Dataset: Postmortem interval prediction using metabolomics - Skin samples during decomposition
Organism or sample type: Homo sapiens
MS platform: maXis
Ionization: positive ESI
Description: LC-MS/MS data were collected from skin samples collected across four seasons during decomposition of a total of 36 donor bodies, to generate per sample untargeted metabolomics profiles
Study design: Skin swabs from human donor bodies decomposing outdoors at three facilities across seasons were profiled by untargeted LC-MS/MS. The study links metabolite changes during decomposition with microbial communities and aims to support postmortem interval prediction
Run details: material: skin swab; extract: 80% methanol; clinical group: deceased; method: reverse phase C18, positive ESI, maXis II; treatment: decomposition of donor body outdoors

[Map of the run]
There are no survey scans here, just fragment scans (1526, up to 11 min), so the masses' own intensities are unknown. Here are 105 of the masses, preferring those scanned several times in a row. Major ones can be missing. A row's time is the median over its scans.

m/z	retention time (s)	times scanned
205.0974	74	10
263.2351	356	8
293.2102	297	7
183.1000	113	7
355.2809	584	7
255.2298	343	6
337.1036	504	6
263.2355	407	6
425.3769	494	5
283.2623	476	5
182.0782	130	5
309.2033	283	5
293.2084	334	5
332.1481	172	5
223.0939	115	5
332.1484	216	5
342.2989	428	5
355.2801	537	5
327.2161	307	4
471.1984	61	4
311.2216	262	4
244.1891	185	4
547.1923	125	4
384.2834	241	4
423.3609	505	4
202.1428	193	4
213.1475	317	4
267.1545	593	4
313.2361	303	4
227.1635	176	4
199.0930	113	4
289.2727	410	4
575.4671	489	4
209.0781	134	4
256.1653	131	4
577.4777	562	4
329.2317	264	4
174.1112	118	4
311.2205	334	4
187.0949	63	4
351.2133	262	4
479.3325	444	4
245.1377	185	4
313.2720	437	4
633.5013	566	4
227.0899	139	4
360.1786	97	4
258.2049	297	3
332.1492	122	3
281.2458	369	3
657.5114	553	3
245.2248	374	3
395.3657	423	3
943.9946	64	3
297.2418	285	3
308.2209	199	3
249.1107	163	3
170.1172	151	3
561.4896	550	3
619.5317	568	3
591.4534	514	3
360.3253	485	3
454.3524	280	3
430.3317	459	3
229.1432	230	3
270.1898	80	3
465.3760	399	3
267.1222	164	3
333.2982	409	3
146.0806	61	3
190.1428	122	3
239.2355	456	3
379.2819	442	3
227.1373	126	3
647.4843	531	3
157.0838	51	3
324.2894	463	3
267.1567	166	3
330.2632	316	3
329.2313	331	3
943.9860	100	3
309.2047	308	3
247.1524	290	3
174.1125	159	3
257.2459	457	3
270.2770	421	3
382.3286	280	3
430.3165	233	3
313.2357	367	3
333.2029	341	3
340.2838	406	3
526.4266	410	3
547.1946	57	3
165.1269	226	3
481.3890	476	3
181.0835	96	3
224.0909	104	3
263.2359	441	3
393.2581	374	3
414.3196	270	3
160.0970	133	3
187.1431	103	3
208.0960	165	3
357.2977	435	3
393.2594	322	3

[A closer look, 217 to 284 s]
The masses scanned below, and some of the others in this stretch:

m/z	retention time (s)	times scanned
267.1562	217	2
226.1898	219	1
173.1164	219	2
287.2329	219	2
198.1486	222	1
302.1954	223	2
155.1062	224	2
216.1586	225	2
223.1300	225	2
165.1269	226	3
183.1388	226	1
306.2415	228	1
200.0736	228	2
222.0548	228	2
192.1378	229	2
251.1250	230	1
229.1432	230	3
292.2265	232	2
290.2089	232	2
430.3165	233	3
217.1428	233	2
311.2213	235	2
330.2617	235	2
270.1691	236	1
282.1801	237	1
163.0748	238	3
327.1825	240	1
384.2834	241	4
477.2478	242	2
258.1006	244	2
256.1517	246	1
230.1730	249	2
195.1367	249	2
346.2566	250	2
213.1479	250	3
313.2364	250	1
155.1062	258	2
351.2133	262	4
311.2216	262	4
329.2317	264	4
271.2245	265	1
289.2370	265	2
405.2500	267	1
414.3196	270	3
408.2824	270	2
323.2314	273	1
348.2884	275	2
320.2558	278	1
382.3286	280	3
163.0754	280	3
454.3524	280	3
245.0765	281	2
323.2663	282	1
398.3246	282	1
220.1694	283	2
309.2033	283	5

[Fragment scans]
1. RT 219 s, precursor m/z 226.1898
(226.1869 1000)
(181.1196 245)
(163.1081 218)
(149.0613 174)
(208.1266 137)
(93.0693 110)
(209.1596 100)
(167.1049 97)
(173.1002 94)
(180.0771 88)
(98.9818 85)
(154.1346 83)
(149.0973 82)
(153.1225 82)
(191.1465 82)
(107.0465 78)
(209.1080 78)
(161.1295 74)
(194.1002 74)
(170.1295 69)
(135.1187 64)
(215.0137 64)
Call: Precursor loses C4H8 to 170.1295. No formula scored well. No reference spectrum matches.

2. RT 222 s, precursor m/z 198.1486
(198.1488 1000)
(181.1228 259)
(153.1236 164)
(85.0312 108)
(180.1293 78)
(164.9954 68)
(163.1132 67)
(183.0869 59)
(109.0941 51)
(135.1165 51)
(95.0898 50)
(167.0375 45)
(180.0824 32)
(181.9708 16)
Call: Tentative composition C11H20NO2+.

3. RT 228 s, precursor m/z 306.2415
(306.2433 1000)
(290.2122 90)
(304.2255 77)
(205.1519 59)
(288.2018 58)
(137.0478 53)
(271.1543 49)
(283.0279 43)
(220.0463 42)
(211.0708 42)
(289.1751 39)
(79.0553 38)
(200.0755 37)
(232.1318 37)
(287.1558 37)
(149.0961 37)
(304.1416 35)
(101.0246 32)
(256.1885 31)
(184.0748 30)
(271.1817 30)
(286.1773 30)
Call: Fragments with one fitting formula: 79.0553 C6H7+. No formula scored well. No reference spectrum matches.

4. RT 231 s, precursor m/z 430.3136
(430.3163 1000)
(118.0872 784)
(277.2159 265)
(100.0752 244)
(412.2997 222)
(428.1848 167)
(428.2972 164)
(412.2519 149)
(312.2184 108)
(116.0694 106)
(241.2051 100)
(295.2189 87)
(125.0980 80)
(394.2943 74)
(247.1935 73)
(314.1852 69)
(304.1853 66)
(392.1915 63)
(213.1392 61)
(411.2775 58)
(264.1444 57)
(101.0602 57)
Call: Fragments with one fitting formula: 118.0872 C5H12NO2+, 116.0694 C5H10NO2+. No formula scored well. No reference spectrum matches.

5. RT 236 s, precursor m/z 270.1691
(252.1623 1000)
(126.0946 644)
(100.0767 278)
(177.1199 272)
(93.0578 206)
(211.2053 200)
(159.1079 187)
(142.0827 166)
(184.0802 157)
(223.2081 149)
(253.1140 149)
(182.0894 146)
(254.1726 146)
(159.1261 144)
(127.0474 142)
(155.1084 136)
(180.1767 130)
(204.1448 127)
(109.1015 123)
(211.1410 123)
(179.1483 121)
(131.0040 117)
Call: Tentative composition C14H24NO4+.

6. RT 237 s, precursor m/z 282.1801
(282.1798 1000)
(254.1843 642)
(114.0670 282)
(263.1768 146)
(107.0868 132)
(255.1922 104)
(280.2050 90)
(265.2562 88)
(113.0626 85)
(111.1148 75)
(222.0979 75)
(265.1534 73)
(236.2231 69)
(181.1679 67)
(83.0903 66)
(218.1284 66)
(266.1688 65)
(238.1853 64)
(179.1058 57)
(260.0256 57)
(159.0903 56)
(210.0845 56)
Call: Precursor loses NH3 to 265.1534, CO to 254.1843. Tentative formulas, best first: C14H24N3O3+ 0.75. The first would be C14H23N3O3 as [M+H]+. Under C14H24N3O3+: assigned ions: 265.1534 C14H21N2O3+, 254.1843 C13H24N3O2+, 218.1284 C12H16N3O+, 179.1058 C11H15O2+, 114.0670 C4H8N3O+, 107.0868 C8H11+. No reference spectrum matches.

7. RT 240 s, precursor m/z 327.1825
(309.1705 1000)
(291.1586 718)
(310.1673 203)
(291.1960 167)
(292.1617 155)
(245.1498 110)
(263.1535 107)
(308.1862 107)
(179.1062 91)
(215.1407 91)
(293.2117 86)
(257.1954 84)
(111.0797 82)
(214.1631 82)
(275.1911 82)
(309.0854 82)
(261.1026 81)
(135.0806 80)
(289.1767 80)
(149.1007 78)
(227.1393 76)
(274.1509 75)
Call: Precursor loses H2O to 309.1705. Tentative formulas, best first: C18H23N4O2+ 0.09. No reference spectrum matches.

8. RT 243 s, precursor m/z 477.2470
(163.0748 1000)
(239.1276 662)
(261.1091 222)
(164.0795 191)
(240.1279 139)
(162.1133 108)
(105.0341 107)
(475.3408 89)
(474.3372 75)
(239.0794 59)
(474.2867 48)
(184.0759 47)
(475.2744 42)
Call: C26H37O8+; most likely C13H18O4 as [2M+H]+. No structure assigned. Estimated probability 0.92. Class: Benzene and substituted derivatives. This ion alone may not settle the call.
Fragment ions:
105.0341 C7H5O+
163.0748 C10H11O2+
239.1276 C13H19O4+

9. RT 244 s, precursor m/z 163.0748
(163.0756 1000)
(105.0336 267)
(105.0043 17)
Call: Composition C10H11O2+; not identified further. May be an in-source fragment. Estimated probability 1.00.
Fragment ions:
105.0336 C7H5O+ (loss of C3H6O)
163.0756 C10H11O2+ precursor

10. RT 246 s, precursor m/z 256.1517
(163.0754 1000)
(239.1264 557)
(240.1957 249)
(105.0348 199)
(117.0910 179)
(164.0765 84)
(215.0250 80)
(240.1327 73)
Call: C13H22NO4+; most likely C13H18O4 as [M+NH4]+. No structure assigned. Estimated probability 0.96. Class: Benzene and substituted derivatives.
Fragment ions:
105.0348 C7H5O+
117.0910 C6H13O2+
163.0754 C10H11O2+
239.1264 C13H19O4+ (loss of NH3)

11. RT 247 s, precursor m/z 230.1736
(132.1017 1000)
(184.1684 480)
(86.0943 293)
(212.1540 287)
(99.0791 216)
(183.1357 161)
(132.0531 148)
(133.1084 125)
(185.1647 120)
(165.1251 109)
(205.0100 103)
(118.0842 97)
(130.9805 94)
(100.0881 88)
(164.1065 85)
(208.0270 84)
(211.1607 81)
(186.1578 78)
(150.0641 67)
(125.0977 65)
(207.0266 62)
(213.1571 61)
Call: Precursor loses CH2O2 to 184.1684. Tentative formulas, best first: C12H24NO3+ 0.58. The first would be C12H23NO3 as [M+H]+. Under C12H24NO3+: assigned ions: 184.1684 C11H22NO+, 164.1065 C10H14NO+, 132.1017 C6H14NO2+, 125.0977 C8H13O+, 99.0791 C6H11O+. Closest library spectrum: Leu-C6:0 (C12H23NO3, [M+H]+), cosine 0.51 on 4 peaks; too weak to name it.

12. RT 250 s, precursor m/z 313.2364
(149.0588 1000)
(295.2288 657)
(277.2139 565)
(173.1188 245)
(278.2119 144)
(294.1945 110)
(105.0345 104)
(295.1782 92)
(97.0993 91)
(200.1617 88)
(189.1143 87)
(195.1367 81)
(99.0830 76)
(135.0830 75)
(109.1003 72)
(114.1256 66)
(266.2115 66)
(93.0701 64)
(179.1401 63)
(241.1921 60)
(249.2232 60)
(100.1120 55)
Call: Composition C18H33O4+; not identified further. Estimated probability 1.00.
Fragment ions:
93.0701 C7H9+
105.0345 C7H5O+
109.1003 C8H13+
149.0588 C9H9O2+
173.1188 C9H17O3+
189.1143 C9H17O4+
195.1367 C12H19O2+
249.2232 C17H29O+ (loss of CH2O2 + H2O)
277.2139 C18H29O2+ (loss of 2 H2O)
295.2288 C18H31O3+ (loss of H2O)

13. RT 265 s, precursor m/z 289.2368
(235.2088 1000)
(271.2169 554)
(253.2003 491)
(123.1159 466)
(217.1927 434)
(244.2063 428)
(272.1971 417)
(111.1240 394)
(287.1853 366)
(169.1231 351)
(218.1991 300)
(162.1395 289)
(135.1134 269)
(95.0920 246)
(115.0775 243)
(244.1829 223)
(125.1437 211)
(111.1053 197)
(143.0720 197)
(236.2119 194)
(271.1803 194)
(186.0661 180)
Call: Tentative composition C16H33O4+. This scan alone may not settle the call. Much of the strong signal is not assigned to this ion.

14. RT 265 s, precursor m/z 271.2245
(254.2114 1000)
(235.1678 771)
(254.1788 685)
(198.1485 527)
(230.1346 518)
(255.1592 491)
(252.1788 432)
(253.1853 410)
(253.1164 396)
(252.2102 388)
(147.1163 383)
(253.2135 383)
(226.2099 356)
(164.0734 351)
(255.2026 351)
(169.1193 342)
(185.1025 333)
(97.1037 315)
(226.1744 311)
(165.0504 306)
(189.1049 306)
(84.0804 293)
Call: Precursor loses H2O to 253.2135. No formula scored well. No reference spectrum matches.

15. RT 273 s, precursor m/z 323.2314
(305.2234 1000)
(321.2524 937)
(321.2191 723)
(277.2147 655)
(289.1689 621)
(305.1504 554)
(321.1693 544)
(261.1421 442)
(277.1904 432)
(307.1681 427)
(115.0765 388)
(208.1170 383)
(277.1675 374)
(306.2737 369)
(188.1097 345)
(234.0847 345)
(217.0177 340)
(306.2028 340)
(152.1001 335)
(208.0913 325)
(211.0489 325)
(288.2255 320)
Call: Precursor loses H2O to 305.2234, C2H6O to 277.1904. No formula scored well. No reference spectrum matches.

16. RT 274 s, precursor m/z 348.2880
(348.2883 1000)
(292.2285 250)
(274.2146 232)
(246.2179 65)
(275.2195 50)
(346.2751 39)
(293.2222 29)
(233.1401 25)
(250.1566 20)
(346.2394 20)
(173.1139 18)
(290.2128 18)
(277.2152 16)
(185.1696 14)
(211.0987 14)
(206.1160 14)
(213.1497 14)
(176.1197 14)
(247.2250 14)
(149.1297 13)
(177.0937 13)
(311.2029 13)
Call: Tentative composition C22H38NO2+. Estimated probability 0.77.
Fragment ions:
206.1160 C12H16NO2+
274.2146 C18H28NO+ (loss of C4H10O)
277.2152 C18H29O2+ (loss of C4H9N)
290.2128 C18H28NO2+ (loss of C4H10)
292.2285 C18H30NO2+ (loss of C4H8)
348.2883 C22H38NO2+ precursor

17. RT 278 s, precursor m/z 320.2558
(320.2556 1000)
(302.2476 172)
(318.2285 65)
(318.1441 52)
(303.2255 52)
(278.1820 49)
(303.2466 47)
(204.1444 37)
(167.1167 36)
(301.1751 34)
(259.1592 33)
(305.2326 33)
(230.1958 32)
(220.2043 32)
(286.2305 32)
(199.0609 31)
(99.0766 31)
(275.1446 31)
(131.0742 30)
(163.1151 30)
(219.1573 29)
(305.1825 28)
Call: Tentative composition C20H34NO2+.

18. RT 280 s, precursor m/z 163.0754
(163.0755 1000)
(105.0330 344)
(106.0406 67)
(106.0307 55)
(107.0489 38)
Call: Composition C10H11O2+; not identified further. May be an in-source fragment. Estimated probability 0.90.
Fragment ions:
105.0330 C7H5O+ (loss of C3H6O)
107.0489 C7H7O+ (loss of C3H4O)
163.0755 C10H11O2+ precursor

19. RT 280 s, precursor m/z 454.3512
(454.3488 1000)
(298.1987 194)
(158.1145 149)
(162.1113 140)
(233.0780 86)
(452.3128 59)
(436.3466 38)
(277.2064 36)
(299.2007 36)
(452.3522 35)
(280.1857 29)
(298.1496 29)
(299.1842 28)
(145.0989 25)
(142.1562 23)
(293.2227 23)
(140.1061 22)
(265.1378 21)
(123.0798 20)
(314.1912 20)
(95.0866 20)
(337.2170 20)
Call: Fragments with one fitting formula: 95.0866 C7H11+. No formula scored well. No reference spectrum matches.

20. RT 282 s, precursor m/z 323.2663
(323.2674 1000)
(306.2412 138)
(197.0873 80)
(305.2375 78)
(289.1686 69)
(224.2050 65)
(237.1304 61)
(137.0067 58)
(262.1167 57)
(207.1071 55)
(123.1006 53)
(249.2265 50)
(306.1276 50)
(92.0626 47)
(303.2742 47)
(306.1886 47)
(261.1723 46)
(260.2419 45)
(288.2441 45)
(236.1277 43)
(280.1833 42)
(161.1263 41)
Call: Tentative composition C17H36N2NaO2+. This ion alone may not settle the call.

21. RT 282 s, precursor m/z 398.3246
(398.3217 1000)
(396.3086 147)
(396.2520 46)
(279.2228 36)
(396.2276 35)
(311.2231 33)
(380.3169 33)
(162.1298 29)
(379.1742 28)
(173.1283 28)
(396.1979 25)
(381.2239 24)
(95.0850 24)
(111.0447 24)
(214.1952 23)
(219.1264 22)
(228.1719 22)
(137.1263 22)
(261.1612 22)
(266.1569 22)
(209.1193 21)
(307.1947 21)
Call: Precursor loses H2O to 380.3169. No formula scored well. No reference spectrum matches.

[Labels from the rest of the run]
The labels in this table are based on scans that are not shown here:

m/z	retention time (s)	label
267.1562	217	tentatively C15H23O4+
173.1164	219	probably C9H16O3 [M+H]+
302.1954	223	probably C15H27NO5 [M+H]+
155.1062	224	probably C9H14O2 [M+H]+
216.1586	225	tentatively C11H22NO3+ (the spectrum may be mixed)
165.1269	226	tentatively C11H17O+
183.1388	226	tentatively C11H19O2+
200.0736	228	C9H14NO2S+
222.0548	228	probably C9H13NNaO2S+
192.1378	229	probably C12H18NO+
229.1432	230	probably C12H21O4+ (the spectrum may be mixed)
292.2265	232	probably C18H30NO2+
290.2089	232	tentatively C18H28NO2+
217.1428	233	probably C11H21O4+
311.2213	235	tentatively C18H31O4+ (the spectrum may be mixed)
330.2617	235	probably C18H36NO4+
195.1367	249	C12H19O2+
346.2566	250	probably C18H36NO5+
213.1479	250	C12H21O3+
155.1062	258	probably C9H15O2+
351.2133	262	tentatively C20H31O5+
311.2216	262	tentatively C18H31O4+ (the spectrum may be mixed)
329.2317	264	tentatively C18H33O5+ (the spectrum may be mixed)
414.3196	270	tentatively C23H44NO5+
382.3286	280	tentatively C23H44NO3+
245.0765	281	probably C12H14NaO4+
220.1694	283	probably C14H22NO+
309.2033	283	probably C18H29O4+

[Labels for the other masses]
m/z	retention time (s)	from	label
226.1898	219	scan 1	unassigned
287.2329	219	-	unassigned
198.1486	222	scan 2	tentatively C11H20NO2+
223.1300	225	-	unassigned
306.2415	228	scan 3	unassigned
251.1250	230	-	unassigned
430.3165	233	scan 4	unassigned
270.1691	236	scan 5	tentatively C14H24NO4+
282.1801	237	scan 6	unassigned
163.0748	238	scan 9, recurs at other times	C10H11O2+ (perhaps background, or a peak's tail)
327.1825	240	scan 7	unassigned
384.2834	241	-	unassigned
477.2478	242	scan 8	probably C13H18O4 [2M+H]+
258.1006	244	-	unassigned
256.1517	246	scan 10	probably C13H18O4 [M+NH4]+
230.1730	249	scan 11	unassigned
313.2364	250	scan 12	C18H33O4+
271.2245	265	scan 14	unassigned
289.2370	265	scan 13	tentatively C16H33O4+ (the spectrum may be mixed)
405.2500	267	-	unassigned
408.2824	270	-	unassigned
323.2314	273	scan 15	unassigned
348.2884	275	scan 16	tentatively C22H38NO2+
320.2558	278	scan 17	tentatively C20H34NO2+
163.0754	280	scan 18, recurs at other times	C10H11O2+ (perhaps background, or a peak's tail)
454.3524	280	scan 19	unassigned
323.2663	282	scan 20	tentatively C17H36N2NaO2+
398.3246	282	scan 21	unassigned